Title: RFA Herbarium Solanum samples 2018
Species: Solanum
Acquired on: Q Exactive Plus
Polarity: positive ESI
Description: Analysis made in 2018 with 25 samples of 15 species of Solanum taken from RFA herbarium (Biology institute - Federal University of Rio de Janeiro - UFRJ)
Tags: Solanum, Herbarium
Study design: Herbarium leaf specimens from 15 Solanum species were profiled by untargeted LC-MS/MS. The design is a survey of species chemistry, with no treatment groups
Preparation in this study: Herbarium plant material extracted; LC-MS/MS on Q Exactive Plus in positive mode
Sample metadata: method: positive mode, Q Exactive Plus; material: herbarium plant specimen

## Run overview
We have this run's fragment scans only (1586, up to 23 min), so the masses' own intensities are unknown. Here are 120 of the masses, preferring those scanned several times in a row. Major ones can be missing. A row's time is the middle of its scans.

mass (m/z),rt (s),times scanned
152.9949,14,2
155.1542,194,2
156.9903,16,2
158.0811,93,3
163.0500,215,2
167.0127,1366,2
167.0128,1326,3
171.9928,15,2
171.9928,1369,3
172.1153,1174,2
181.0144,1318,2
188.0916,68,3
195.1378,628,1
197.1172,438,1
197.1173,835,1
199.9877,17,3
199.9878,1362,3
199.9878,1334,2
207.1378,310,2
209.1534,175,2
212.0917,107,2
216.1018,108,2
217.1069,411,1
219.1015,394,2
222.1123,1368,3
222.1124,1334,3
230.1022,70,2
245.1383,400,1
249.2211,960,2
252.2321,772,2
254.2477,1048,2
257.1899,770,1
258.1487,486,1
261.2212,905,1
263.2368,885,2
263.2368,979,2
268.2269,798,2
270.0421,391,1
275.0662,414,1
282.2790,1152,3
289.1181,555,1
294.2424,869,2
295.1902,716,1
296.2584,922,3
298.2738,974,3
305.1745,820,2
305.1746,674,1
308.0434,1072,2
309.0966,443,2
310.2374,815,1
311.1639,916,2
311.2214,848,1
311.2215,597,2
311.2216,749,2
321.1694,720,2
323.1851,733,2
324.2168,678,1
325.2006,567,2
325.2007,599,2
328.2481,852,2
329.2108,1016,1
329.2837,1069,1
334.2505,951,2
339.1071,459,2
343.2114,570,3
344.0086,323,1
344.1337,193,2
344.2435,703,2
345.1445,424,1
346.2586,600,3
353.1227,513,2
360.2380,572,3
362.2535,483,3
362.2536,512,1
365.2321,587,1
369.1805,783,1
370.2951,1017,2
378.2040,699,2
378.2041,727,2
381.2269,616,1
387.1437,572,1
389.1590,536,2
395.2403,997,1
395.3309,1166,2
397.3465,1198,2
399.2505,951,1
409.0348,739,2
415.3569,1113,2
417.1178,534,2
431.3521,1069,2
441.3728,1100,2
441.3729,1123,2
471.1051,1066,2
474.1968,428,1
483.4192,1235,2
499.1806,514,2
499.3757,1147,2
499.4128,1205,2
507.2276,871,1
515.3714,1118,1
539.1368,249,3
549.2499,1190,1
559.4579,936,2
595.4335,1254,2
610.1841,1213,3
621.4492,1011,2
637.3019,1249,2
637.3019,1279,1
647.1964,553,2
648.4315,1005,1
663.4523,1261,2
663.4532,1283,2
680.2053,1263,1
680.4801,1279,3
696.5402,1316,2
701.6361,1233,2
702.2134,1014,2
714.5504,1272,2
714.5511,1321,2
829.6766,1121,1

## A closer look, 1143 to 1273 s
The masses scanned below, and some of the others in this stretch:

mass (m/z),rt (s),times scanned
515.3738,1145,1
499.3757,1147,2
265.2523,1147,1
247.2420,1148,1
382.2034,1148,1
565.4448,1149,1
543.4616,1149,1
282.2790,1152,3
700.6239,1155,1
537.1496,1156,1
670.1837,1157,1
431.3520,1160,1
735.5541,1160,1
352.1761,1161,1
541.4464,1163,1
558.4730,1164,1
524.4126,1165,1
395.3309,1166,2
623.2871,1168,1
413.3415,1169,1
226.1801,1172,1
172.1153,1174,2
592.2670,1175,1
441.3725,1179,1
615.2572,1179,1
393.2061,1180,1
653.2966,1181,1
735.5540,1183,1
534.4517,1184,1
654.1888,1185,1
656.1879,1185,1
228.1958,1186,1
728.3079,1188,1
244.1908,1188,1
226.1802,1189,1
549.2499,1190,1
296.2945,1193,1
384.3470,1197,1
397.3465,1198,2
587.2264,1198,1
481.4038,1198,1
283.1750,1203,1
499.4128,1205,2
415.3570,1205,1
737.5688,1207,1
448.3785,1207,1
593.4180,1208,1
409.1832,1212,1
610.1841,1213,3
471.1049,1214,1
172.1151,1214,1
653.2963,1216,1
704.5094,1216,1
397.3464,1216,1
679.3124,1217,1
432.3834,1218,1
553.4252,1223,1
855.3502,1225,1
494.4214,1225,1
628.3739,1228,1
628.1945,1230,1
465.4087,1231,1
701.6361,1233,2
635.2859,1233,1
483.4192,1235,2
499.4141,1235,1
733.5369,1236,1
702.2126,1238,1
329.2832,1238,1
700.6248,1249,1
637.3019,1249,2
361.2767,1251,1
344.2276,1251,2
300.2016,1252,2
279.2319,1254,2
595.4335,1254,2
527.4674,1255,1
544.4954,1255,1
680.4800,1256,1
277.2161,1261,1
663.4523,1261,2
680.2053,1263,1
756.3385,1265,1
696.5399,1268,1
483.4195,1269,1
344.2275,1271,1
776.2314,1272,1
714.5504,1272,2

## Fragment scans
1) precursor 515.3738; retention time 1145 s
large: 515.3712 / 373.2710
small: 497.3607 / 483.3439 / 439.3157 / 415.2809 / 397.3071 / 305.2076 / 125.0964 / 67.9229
Low-mass fragments fit 125.0964 C8H13O+.

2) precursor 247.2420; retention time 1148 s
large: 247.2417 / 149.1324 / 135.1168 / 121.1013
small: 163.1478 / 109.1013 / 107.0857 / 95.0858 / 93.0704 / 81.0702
Composition C18H31+; not identified further.
Assigned peaks:
  m/z 247.2417 C18H31+ (precursor)
  m/z 163.1478 C12H19+ (loss of C6H12)
  m/z 149.1324 C11H17+ (loss of C7H14)
  m/z 135.1168 C10H15+
  m/z 121.1013 C9H13+
  m/z 109.1013 C8H13+
  m/z 107.0857 C8H11+
  m/z 95.0858 C7H11+
  m/z 93.0704 C7H9+
  m/z 81.0702 C6H9+

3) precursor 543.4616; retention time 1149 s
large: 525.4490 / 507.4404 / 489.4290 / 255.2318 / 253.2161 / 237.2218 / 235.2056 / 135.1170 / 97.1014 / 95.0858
Likely formula C32H62O6 ([M+H]+, ion C32H63O6+).
Assigned peaks:
  m/z 507.4404 C32H59O4+ (loss of 2 H2O)
  m/z 489.4290 C32H57O3+ (loss of 3 H2O)
  m/z 255.2318 C16H31O2+
  m/z 253.2161 C16H29O2+
  m/z 237.2218 C16H29O+
  m/z 235.2056 C16H27O+
  m/z 135.1170 C10H15+
  m/z 97.1014 C7H13+
  m/z 95.0858 C7H11+

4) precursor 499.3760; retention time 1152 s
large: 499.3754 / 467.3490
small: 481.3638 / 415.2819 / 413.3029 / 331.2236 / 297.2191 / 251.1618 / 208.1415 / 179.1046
Likely formula C30H52O4 ([M+Na]+, ion C30H52NaO4+).
Assigned peaks:
  m/z 499.3754 C30H52NaO4+ (precursor)
  m/z 481.3638 C30H50NaO3+ (loss of H2O)
  m/z 467.3490 C29H48NaO3+ (loss of CH4O)
  m/z 415.2819 C24H40NaO4+ (loss of C6H12)
  m/z 413.3029 C25H42NaO3+ (loss of C5H10O)
  m/z 331.2236 C19H32NaO3+
  m/z 297.2191 C19H30NaO+
  m/z 251.1618 C13H24NaO3+
  m/z 179.1046 C9H16NaO2+

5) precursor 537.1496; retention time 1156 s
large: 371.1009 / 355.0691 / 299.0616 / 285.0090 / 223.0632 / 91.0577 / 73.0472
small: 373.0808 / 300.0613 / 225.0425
Likely siloxane background ion.

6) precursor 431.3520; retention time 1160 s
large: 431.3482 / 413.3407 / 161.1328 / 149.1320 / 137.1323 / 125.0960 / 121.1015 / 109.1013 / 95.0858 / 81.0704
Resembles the [M+H-H2O]+ spectrum of 24(S)-hydroxycholesterol (CC(C)C(O)CCC(C)C1CCC2C3CC=C4CC(O)CCC4(C)C3CCC12C, m/z 385.3465); the precursor differs by +CH2O2. Ion formula C28H47O3+. The link is tentative.
Assigned peaks:
  m/z 431.3482 C28H47O3+ (precursor)
  m/z 413.3407 C28H45O2+ (loss of H2O)
  m/z 161.1328 C12H17+
  m/z 149.1320 C11H17+
  m/z 137.1323 C10H17+
  m/z 121.1015 C9H13+
  m/z 109.1013 C8H13+
  m/z 95.0858 C7H11+
  m/z 81.0704 C6H9+

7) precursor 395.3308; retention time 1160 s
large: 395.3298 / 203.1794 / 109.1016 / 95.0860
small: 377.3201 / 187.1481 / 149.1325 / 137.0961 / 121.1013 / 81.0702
Composition C28H43O+; not identified further.
Assigned peaks:
  m/z 395.3298 C28H43O+ (precursor)
  m/z 377.3201 C28H41+ (loss of H2O)
  m/z 203.1794 C15H23+
  m/z 187.1481 C14H19+
  m/z 149.1325 C11H17+
  m/z 137.0961 C9H13O+
  m/z 121.1013 C9H13+
  m/z 109.1016 C8H13+
  m/z 95.0860 C7H11+
  m/z 81.0702 C6H9+

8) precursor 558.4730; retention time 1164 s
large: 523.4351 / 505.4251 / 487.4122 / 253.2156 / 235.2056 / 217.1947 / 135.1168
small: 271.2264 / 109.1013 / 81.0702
Likely formula C32H60O6 ([M+NH4]+, ion C32H64NO6+).
Structure candidates for C32H60O6 [M+NH4]+, most likely first:
  0.15 Malyngolide dimer, CCCCCCCCCC1(CO)CCC(C)C(=O)OC(CO)(CCCCCCCCC)CCC(C)C(=O)O1
  0.85 something else
Assigned peaks:
  m/z 523.4351 C32H59O5+ (loss of H2O + NH3)
  m/z 505.4251 C32H57O4+ (loss of 2 H2O + NH3)
  m/z 271.2264 C16H31O3+
  m/z 253.2156 C16H29O2+
  m/z 235.2056 C16H27O+
  m/z 217.1947 C16H25+
  m/z 135.1168 C10H15+
  m/z 109.1013 C8H13+
  m/z 81.0702 C6H9+

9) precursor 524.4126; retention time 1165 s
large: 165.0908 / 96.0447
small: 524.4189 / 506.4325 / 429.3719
Low-mass fragments fit 96.0447 C5H6NO+. Formula candidates: C31H58NO3S+, score 0.49.

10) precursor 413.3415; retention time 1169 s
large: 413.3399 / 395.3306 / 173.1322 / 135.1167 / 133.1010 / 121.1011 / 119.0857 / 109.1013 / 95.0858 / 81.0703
Level 3: related to the [M+H-H2O]+ ion of 24(S)-hydroxycholesterol, CC(C)C(O)CCC(C)C1CCC2C3CC=C4CC(O)CCC4(C)C3CCC12C, with +CO (+27.9949 Da). That gives C28H45O2+. The formula is firmer than the structure.
Assigned peaks:
  m/z 413.3399 C28H45O2+ (precursor)
  m/z 395.3306 C28H43O+ (loss of H2O)
  m/z 173.1322 C13H17+
  m/z 135.1167 C10H15+
  m/z 133.1010 C10H13+
  m/z 121.1011 C9H13+
  m/z 119.0857 C9H11+
  m/z 109.1013 C8H13+
  m/z 95.0858 C7H11+
  m/z 81.0703 C6H9+

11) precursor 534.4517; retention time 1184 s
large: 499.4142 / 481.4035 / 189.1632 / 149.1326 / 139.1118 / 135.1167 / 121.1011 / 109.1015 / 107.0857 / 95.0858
Composition C33H60NO4+; not identified further.
Assigned peaks:
  m/z 499.4142 C33H55O3+ (loss of H2O + NH3)
  m/z 481.4035 C33H53O2+ (loss of 2 H2O + NH3)
  m/z 189.1632 C14H21+
  m/z 149.1326 C11H17+
  m/z 139.1118 C9H15O+
  m/z 135.1167 C10H15+
  m/z 121.1011 C9H13+
  m/z 109.1015 C8H13+
  m/z 107.0857 C8H11+
  m/z 95.0858 C7H11+

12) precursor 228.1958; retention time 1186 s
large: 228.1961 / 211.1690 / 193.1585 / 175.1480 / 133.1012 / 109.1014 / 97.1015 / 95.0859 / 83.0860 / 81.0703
Composition C13H26NO2+; not identified further. Class: Fatty Acyls.
Assigned peaks:
  m/z 228.1961 C13H26NO2+ (precursor)
  m/z 211.1690 C13H23O2+ (loss of NH3)
  m/z 193.1585 C13H21O+ (loss of H2O + NH3)
  m/z 175.1480 C13H19+ (loss of 2 H2O + NH3)
  m/z 133.1012 C10H13+
  m/z 109.1014 C8H13+
  m/z 97.1015 C7H13+
  m/z 95.0859 C7H11+
  m/z 83.0860 C6H11+
  m/z 81.0703 C6H9+

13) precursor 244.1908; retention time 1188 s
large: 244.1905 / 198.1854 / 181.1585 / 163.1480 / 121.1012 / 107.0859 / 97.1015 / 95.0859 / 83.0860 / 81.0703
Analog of Brassylic acid (O=C(O)CCCCCCCCCCCC(=O)O); mass difference -0.9840, +HN -O. Formula C13H25NO3, [M+H]+. Most simply O replaced by NH (such as acid to amide), position undetermined. Treat the relationship as a lead only.
Assigned peaks:
  m/z 244.1905 C13H26NO3+ (precursor)
  m/z 198.1854 C12H24NO+ (loss of CH2O2)
  m/z 181.1585 C12H21O+ (loss of CH5NO2)
  m/z 163.1480 C12H19+
  m/z 121.1012 C9H13+
  m/z 107.0859 C8H11+
  m/z 97.1015 C7H13+
  m/z 95.0859 C7H11+
  m/z 83.0860 C6H11+
  m/z 81.0703 C6H9+

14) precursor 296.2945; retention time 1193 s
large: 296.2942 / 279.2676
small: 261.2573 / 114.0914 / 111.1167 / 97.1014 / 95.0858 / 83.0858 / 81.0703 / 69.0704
Level 3: related to FA 22:1 amide, with -C3H6 (-42.0470 Da). That gives C19H37NO ([M+H]+). Most simply C3H6 fewer (shorter chain), position undetermined.
Assigned peaks:
  m/z 296.2942 C19H38NO+ (precursor)
  m/z 279.2676 C19H35O+ (loss of NH3)
  m/z 261.2573 C19H33+ (loss of H2O + NH3)
  m/z 114.0914 C6H12NO+
  m/z 111.1167 C8H15+
  m/z 97.1014 C7H13+
  m/z 95.0858 C7H11+
  m/z 83.0858 C6H11+
  m/z 81.0703 C6H9+
  m/z 69.0704 C5H9+

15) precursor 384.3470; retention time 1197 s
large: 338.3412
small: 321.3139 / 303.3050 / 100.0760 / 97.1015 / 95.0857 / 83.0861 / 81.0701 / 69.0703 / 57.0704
Likely formula C23H45NO3 ([M+H]+, ion C23H46NO3+). Class: Fatty Acyls.
Assigned peaks:
  m/z 338.3412 C22H44NO+ (loss of CH2O2)
  m/z 303.3050 C22H39+
  m/z 100.0760 C5H10NO+
  m/z 97.1015 C7H13+
  m/z 95.0857 C7H11+
  m/z 83.0861 C6H11+
  m/z 81.0701 C6H9+
  m/z 69.0703 C5H9+
  m/z 57.0704 C4H9+

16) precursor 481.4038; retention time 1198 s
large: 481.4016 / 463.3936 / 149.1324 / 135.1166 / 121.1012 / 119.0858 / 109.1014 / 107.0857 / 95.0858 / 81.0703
Level 3: related to the [M+H-2H2O]+ ion of Protopanaxadiol, CC(C)=CCCC(C)(O)C1CCC2(C)C1C(O)CC1C3(C)CCC(O)C(C)(C)C3CCC12C, with +C3H4O (+56.0262 Da). Ion formula C33H53O2+. The formula is firmer than the structure.
Assigned peaks:
  m/z 481.4016 C33H53O2+ (precursor)
  m/z 149.1324 C11H17+
  m/z 135.1166 C10H15+
  m/z 121.1012 C9H13+
  m/z 119.0858 C9H11+
  m/z 109.1014 C8H13+
  m/z 107.0857 C8H11+
  m/z 95.0858 C7H11+
  m/z 81.0703 C6H9+

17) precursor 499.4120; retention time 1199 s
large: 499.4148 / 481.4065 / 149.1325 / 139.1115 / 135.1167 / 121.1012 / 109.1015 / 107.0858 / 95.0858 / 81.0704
Composition C33H55O3+; not identified further.
Assigned peaks:
  m/z 499.4148 C33H55O3+ (precursor)
  m/z 149.1325 C11H17+
  m/z 139.1115 C9H15O+
  m/z 135.1167 C10H15+
  m/z 121.1012 C9H13+
  m/z 109.1015 C8H13+
  m/z 107.0858 C8H11+
  m/z 95.0858 C7H11+
  m/z 81.0704 C6H9+

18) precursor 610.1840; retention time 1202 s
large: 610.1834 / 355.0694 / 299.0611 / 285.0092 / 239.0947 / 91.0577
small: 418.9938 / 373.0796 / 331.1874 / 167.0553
Likely siloxane background ion.

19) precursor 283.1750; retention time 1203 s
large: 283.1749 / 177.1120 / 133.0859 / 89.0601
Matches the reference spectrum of Hexaethylene glycol. Formula C12H26O7, ion [M+H]+, structure OCCOCCOCCOCCOCCOCCO. Class: Organic oxygen compounds / Organooxygen compounds.
Assigned peaks:
  m/z 283.1749 C12H27O7+ (precursor)
  m/z 177.1120 C8H17O4+ from *CCOCCOCCOCCO
  m/z 133.0859 C6H13O3+ from *CCOCCOCCO
  m/z 89.0601 C4H9O2+ from *CCOCCO

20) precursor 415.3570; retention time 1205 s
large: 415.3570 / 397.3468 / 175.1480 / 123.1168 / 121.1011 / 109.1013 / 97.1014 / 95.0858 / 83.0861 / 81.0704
Composition C28H47O2+; not identified further.
Assigned peaks:
  m/z 415.3570 C28H47O2+ (precursor)
  m/z 397.3468 C28H45O+ (loss of H2O)
  m/z 175.1480 C13H19+
  m/z 123.1168 C9H15+
  m/z 121.1011 C9H13+
  m/z 109.1013 C8H13+
  m/z 97.1014 C7H13+
  m/z 95.0858 C7H11+
  m/z 83.0861 C6H11+
  m/z 81.0704 C6H9+

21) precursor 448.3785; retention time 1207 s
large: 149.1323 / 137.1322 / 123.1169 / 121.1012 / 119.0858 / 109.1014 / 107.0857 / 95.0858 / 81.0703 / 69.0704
Likely formula C28H46O3 ([M+NH4]+, ion C28H50NO3+).
Assigned peaks:
  m/z 149.1323 C11H17+
  m/z 137.1322 C10H17+
  m/z 123.1169 C9H15+
  m/z 121.1012 C9H13+
  m/z 119.0858 C9H11+
  m/z 109.1014 C8H13+
  m/z 107.0857 C8H11+
  m/z 95.0858 C7H11+
  m/z 81.0703 C6H9+
  m/z 69.0704 C5H9+

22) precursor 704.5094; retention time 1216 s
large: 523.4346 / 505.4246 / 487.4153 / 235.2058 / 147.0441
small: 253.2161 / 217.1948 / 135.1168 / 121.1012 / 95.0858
Likely formula C41H66O8 ([M+NH4]+, ion C41H70NO8+).
Assigned peaks:
  m/z 523.4346 C32H59O5+
  m/z 505.4246 C32H57O4+
  m/z 487.4153 C32H55O3+
  m/z 253.2161 C16H29O2+
  m/z 235.2058 C16H27O+
  m/z 217.1948 C16H25+
  m/z 147.0441 C9H7O2+
  m/z 135.1168 C10H15+
  m/z 121.1012 C9H13+
  m/z 95.0858 C7H11+

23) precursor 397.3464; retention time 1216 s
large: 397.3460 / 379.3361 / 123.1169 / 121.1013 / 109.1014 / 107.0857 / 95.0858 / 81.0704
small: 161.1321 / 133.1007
Composition C28H45O+; not identified further. Class: Steroids and steroid derivatives.
Structure candidates for C28H44O [M+H]+, most likely first:
  0.08 ergosta-5,7,24(28)-trien-3beta-ol, C=C(CCC(C)C1CCC2C3=CC=C4CC(O)CCC4(C)C3CCC21C)C(C)C
  0.05 Vitamin D2, C=C1CCC(O)CC1=CC=C1CCCC2(C)C1CCC2C(C)C=CC(C)C(C)C
  0.87 something else
Assigned peaks:
  m/z 397.3460 C28H45O+ (precursor)
  m/z 379.3361 C28H43+ (loss of H2O)
  m/z 161.1321 C12H17+
  m/z 133.1007 C10H13+
  m/z 123.1169 C9H15+
  m/z 121.1013 C9H13+
  m/z 109.1014 C8H13+
  m/z 107.0857 C8H11+
  m/z 95.0858 C7H11+
  m/z 81.0704 C6H9+

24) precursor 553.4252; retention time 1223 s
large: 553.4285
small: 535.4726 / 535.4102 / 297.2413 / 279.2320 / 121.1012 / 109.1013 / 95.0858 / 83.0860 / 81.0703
Low-mass fragments fit 121.1012 C9H13+, 109.1013 C8H13+, 95.0858 C7H11+, 83.0860 C6H11+, 81.0703 C6H9+.

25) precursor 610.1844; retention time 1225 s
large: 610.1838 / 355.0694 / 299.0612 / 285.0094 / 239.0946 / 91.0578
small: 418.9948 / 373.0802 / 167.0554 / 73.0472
Likely siloxane background ion.

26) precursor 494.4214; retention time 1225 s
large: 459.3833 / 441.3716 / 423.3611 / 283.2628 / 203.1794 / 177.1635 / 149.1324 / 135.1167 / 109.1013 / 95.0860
Tentatively Protopanaxatriol, CC(C)=CCCC(C)(O)C1CCC2(C)C1C(O)CC1C3(C)CCC(O)C(C)(C)C3C(O)CC12C (C30H52O4, [M+NH4]+).
Structure candidates for C30H52O4 [M+NH4]+, most likely first:
  0.56 Protopanaxatriol, CC(C)=CCCC(C)(O)C1CCC2(C)C1C(O)CC1C3(C)CCC(O)C(C)(C)C3C(O)CC12C
  0.04 MOGROL, CC(CCC(O)C(C)(C)O)C1CCC2(C)C3CC=C4C(CCC(O)C4(C)C)C3(C)C(O)CC12C
  0.40 something else
Assigned peaks:
  m/z 459.3833 C30H51O3+ (loss of H2O + NH3)
  m/z 441.3716 C30H49O2+ (loss of 2 H2O + NH3)
  m/z 423.3611 C30H47O+
  m/z 283.2628 C18H35O2+
  m/z 203.1794 C15H23+
  m/z 177.1635 C13H21+
  m/z 149.1324 C11H17+
  m/z 135.1167 C10H15+
  m/z 109.1013 C8H13+
  m/z 95.0860 C7H11+

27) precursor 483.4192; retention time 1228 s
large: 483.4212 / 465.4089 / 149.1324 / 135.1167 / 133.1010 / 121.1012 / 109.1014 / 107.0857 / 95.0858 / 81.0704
Composition C33H55O2+; not identified further.
Assigned peaks:
  m/z 483.4212 C33H55O2+ (precursor)
  m/z 465.4089 C33H53O+ (loss of H2O)
  m/z 149.1324 C11H17+
  m/z 135.1167 C10H15+
  m/z 133.1010 C10H13+
  m/z 121.1012 C9H13+
  m/z 109.1014 C8H13+
  m/z 107.0857 C8H11+
  m/z 95.0858 C7H11+
  m/z 81.0704 C6H9+

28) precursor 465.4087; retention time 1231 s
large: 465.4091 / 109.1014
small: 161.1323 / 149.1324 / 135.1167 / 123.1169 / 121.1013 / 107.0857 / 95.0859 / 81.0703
Composition C33H53O+; not identified further. Another ion of the same compound would help confirm this.
Assigned peaks:
  m/z 465.4091 C33H53O+ (precursor)
  m/z 161.1323 C12H17+
  m/z 149.1324 C11H17+
  m/z 135.1167 C10H15+
  m/z 123.1169 C9H15+
  m/z 121.1013 C9H13+
  m/z 109.1014 C8H13+
  m/z 107.0857 C8H11+
  m/z 95.0859 C7H11+
  m/z 81.0703 C6H9+

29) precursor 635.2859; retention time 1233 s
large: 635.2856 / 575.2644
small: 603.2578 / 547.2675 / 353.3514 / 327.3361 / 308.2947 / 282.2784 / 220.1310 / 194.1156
Ion formula probably C37H39N4O6+. Class: Tetrapyrroles and derivatives.
Structure candidates for C37H38N4O6 [M+H]+, most likely first:
  0.23 C=Cc1c(C)c2cc3[nH]c(cc4nc(c(CC(=O)OC)c5nc(cc1[nH]2)C(C)=C5C(=O)OC)C(CCC(=O)OC)=C4C)c(C)c3C=C
  0.04 C=CC1=C(C)c2cc3[nH]c(cc4nc(cc5[nH]c(cc1n2)c(C)c5C(CC(=O)OC)OC(C)=O)C(CCC(=O)O)=C4C)c(C)c3C=C (in silico)
  0.73 something else
Assigned peaks:
  m/z 635.2856 C37H39N4O6+ (precursor)
  m/z 575.2644 C35H35N4O4+ (loss of C2H4O2)

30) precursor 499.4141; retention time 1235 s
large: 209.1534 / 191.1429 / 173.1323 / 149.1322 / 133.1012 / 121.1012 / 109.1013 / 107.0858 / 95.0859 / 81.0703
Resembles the [M+H]+ spectrum of Uvaol (CC1CCC2(CO)CCC3(C)C(=CCC4C5(C)CCC(O)C(C)(C)C5CCC43C)C2C1C, m/z 443.3884); the precursor differs by +C3H4O. Formula C33H54O3, [M+H]+. Treat the relationship as a lead only.
Assigned peaks:
  m/z 191.1429 C13H19O+
  m/z 173.1323 C13H17+
  m/z 149.1322 C11H17+
  m/z 133.1012 C10H13+
  m/z 121.1012 C9H13+
  m/z 109.1013 C8H13+
  m/z 107.0858 C8H11+
  m/z 95.0859 C7H11+
  m/z 81.0703 C6H9+

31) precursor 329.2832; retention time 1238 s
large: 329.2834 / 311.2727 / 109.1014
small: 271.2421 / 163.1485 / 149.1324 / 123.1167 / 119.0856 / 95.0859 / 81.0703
Composition C23H37O+; not identified further.
Assigned peaks:
  m/z 329.2834 C23H37O+ (precursor)
  m/z 311.2727 C23H35+ (loss of H2O)
  m/z 271.2421 C20H31+ (loss of C3H6O)
  m/z 163.1485 C12H19+
  m/z 149.1324 C11H17+
  m/z 123.1167 C9H15+
  m/z 119.0856 C9H11+
  m/z 109.1014 C8H13+
  m/z 95.0859 C7H11+
  m/z 81.0703 C6H9+

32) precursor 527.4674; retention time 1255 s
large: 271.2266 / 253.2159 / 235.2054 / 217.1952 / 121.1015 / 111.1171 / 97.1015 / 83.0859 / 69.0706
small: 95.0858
Ion formula probably C32H63O5+.
Assigned peaks:
  m/z 271.2266 C16H31O3+
  m/z 253.2159 C16H29O2+
  m/z 235.2054 C16H27O+
  m/z 217.1952 C16H25+
  m/z 121.1015 C9H13+
  m/z 111.1171 C8H15+
  m/z 97.1015 C7H13+
  m/z 95.0858 C7H11+
  m/z 83.0859 C6H11+
  m/z 69.0706 C5H9+

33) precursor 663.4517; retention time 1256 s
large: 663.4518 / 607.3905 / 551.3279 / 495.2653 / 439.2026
Putatively Tris(2,4-di-tert-butylphenyl)phosphate (C42H63O4P, [M+H]+): c1c(C(C)(C)C)ccc(OP(=O)(Oc2ccc(C(C)(C)C)cc2C(C)(C)C)Oc2ccc(C(C)(C)C)cc2C(C)(C)C)c1C(C)(C)C. Class: Organic phosphoric acids and derivatives.
Assigned peaks:
  m/z 663.4518 C42H64O4P+ (precursor)
  m/z 607.3905 C38H56O4P+ (loss of C4H8)
  m/z 551.3279 C34H48O4P+
  m/z 495.2653 C30H40O4P+
  m/z 439.2026 C26H32O4P+

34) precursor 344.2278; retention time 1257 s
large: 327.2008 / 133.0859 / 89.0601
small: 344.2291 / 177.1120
C14H30O8, seen as [M+NH4]+; assigned to heptaethylene glycol, OCCOCCOCCOCCOCCOCCOCCO. Class: Organooxygen compounds.
Structure candidates for C14H30O8 [M+NH4]+, most likely first:
  0.95 heptaethylene glycol, OCCOCCOCCOCCOCCOCCOCCO
  0.05 something else
Assigned peaks:
  m/z 344.2291 C14H34NO8+ (precursor)
  m/z 327.2008 C14H31O8+ (loss of NH3)
  m/z 177.1120 C8H17O4+ from *CCOCCOCCOCCO
  m/z 133.0859 C6H13O3+ from *CCOCCOCCO
  m/z 89.0601 C4H9O2+ from *CCOCCO

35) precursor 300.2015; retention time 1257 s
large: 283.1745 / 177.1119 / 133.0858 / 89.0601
C12H26O7, seen as [M+NH4]+; assigned to Hexaethylene glycol, OCCOCCOCCOCCOCCOCCO. Class: Organooxygen compounds.
Structure candidates for C12H26O7 [M+NH4]+, most likely first:
  0.94 Hexaethylene glycol, OCCOCCOCCOCCOCCOCCO
  0.06 something else
Assigned peaks:
  m/z 283.1745 C12H27O7+ (loss of NH3)
  m/z 133.0858 C6H13O3+ from *CCOCCOCCO
  m/z 89.0601 C4H9O2+ from *CCOCCO

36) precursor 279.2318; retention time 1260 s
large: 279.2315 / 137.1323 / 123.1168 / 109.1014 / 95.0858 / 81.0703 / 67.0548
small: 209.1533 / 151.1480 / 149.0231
Composition C18H31O2+; not identified further. Class: Fatty Acyls.
Assigned peaks:
  m/z 279.2315 C18H31O2+ (precursor)
  m/z 209.1533 C13H21O2+ (loss of C5H10)
  m/z 151.1480 C11H19+
  m/z 137.1323 C10H17+
  m/z 123.1168 C9H15+
  m/z 109.1014 C8H13+
  m/z 95.0858 C7H11+
  m/z 81.0703 C6H9+
  m/z 67.0548 C5H7+

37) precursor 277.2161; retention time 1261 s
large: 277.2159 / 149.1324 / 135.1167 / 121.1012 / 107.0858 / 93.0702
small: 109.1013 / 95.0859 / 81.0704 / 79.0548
Composition C18H29O2+; not identified further.
Assigned peaks:
  m/z 277.2159 C18H29O2+ (precursor)
  m/z 149.1324 C11H17+
  m/z 135.1167 C10H15+
  m/z 121.1012 C9H13+
  m/z 109.1013 C8H13+
  m/z 107.0858 C8H11+
  m/z 95.0859 C7H11+
  m/z 93.0702 C7H9+
  m/z 81.0704 C6H9+
  m/z 79.0548 C6H7+

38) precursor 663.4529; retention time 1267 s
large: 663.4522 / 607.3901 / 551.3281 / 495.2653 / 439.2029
Neutral formula C42H63O4P ([M+H]+); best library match Tris(2,4-di-tert-butylphenyl)phosphate, SMILES CC(C)(C)c1ccc(OP(=O)(Oc2ccc(C(C)(C)C)cc2C(C)(C)C)Oc2ccc(C(C)(C)C)cc2C(C)(C)C)c(C(C)(C)C)c1. Class: Organic acids and derivatives / Organic phosphoric acids and derivatives.
Assigned peaks:
  m/z 663.4522 C42H64O4P+ (precursor)
  m/z 607.3901 C38H56O4P+ (loss of C4H8)
  m/z 551.3281 C34H48O4P+
  m/z 495.2653 C30H40O4P+
  m/z 439.2029 C26H32O4P+

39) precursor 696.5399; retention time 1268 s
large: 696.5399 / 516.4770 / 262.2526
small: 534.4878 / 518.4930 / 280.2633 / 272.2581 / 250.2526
Composition C40H74NO8+; not identified further. Class: Sphingolipids.
Assigned peaks:
  m/z 696.5399 C40H74NO8+ (precursor)
  m/z 534.4878 C34H64NO3+
  m/z 518.4930 C34H64NO2+
  m/z 516.4770 C34H62NO2+
  m/z 280.2633 C18H34NO+
  m/z 272.2581 C16H34NO2+
  m/z 262.2526 C18H32N+
  m/z 250.2526 C17H32N+

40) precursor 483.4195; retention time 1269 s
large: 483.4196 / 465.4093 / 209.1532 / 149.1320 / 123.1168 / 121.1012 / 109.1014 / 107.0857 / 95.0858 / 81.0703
Composition C33H55O2+; not identified further.
Assigned peaks:
  m/z 483.4196 C33H55O2+ (precursor)
  m/z 465.4093 C33H53O+ (loss of H2O)
  m/z 209.1532 C13H21O2+
  m/z 149.1320 C11H17+
  m/z 123.1168 C9H15+
  m/z 121.1012 C9H13+
  m/z 109.1014 C8H13+
  m/z 107.0857 C8H11+
  m/z 95.0858 C7H11+
  m/z 81.0703 C6H9+

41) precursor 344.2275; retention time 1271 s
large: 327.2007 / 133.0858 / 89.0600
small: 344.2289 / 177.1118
C14H30O8, seen as [M+NH4]+; assigned to heptaethylene glycol, OCCOCCOCCOCCOCCOCCOCCO. Class: Organooxygen compounds.
Structure candidates for C14H30O8 [M+NH4]+, most likely first:
  0.94 heptaethylene glycol, OCCOCCOCCOCCOCCOCCOCCO
  0.06 something else
Assigned peaks:
  m/z 344.2289 C14H34NO8+ (precursor)
  m/z 327.2007 C14H31O8+ (loss of NH3)
  m/z 177.1118 C8H17O4+ from *CCOCCOCCOCCO
  m/z 133.0858 C6H13O3+ from *CCOCCOCCO
  m/z 89.0600 C4H9O2+ from *CCOCCO

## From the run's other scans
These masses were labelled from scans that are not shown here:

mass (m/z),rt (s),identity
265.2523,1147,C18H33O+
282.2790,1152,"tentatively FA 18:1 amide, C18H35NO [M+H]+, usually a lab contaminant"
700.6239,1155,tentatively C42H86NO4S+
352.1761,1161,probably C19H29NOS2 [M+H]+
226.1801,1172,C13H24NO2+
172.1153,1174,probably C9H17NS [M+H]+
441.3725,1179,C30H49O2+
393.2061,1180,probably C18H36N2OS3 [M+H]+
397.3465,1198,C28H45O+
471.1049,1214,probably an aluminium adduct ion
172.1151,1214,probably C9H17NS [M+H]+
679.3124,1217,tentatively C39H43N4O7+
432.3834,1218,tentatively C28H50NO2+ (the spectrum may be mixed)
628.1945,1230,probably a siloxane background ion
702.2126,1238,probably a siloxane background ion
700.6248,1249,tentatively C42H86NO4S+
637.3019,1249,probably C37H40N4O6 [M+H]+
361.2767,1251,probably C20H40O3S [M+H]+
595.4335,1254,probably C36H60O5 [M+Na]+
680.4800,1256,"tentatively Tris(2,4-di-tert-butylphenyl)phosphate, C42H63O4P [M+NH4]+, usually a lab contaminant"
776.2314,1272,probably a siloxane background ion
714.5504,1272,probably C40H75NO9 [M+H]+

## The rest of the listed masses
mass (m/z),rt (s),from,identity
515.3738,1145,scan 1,unknown
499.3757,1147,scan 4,probably C30H52O4 [M+Na]+
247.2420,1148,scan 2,C18H31+
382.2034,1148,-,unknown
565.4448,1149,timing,probably [M+Na]+ of the molecule that gives 543.4616 (C32H62O6)
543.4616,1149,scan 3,probably C32H62O6 [M+H]+
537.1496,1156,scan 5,probably a siloxane background ion
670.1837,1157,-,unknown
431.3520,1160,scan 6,C28H47O3+
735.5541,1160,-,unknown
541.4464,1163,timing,probably [M+H]+ of the molecule that gives 558.4730 (C32H60O6)
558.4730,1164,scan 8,probably C32H60O6 [M+NH4]+
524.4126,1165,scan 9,unknown
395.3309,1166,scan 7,C28H43O+
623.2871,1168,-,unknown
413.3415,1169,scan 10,C28H45O2+
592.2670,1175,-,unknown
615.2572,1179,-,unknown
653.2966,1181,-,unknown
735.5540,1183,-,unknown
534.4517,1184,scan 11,C33H60NO4+
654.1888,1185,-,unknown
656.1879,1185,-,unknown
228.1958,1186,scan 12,C13H26NO2+
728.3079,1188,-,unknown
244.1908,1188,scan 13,probably C13H25NO3 [M+H]+
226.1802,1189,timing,probably [M+H-H2O]+ of the molecule that gives 244.1908 (C13H25NO3)
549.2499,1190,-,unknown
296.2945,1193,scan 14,probably C19H37NO [M+H]+
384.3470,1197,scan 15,probably C23H45NO3 [M+H]+
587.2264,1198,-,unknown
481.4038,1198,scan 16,C33H53O2+
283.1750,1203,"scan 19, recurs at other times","putatively Hexaethylene glycol, C12H26O7 [M+H]+, usually a lab contaminant (perhaps background, or a peak's tail)"
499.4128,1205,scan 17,C33H55O3+
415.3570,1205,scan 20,C28H47O2+
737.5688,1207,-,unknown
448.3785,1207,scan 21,probably C28H46O3 [M+NH4]+
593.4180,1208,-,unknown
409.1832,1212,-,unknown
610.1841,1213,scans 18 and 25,probably a siloxane background ion
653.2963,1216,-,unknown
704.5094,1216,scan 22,probably C41H66O8 [M+NH4]+
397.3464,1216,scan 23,C28H45O+
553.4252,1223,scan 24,unknown
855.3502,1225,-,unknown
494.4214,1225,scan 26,"tentatively Protopanaxatriol, C30H52O4 [M+NH4]+"
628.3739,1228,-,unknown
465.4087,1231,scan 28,probably C33H53O+
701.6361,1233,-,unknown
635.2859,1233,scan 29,tentatively C37H39N4O6+
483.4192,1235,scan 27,C33H55O2+
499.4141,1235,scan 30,probably C33H54O3 [M+H]+
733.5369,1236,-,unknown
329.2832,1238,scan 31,C23H37O+
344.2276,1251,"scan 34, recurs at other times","heptaethylene glycol, C14H30O8 [M+NH4]+, usually a lab contaminant (perhaps background, or a peak's tail)"
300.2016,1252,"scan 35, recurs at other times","Hexaethylene glycol, C12H26O7 [M+NH4]+, usually a lab contaminant (perhaps background, or a peak's tail)"
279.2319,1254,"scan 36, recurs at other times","C18H31O2+ (perhaps background, or a peak's tail)"
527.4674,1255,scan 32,tentatively C32H63O5+
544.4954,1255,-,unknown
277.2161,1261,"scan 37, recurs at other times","C18H29O2+ (perhaps background, or a peak's tail)"
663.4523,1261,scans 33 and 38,"putatively Tris(2,4-di-tert-butylphenyl)phosphate, C42H63O4P [M+H]+, usually a lab contaminant"
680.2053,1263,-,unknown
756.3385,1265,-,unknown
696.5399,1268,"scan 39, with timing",probably [M+H-H2O]+ of the molecule that gives 714.5504 (C40H75NO9)
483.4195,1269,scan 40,C33H55O2+
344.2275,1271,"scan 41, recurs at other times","heptaethylene glycol, C14H30O8 [M+NH4]+, usually a lab contaminant (perhaps background, or a peak's tail)"

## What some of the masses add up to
- At 1149 s, 2 masses probably come from one molecule, C32H62O6: 543.4616 [M+H]+ and 565.4448 [M+Na]+.
- At 1164 s, 2 masses probably come from one molecule, C32H60O6: 558.4730 [M+NH4]+ and 541.4464 [M+H]+.
- At 1188 s, 2 masses probably come from one molecule, C13H25NO3: 244.1908 [M+H]+ and 226.1802 [M+H-H2O]+.
- At 1272 s, 2 masses probably come from one molecule, C40H75NO9: 714.5504 [M+H]+ and 696.5399 [M+H-H2O]+.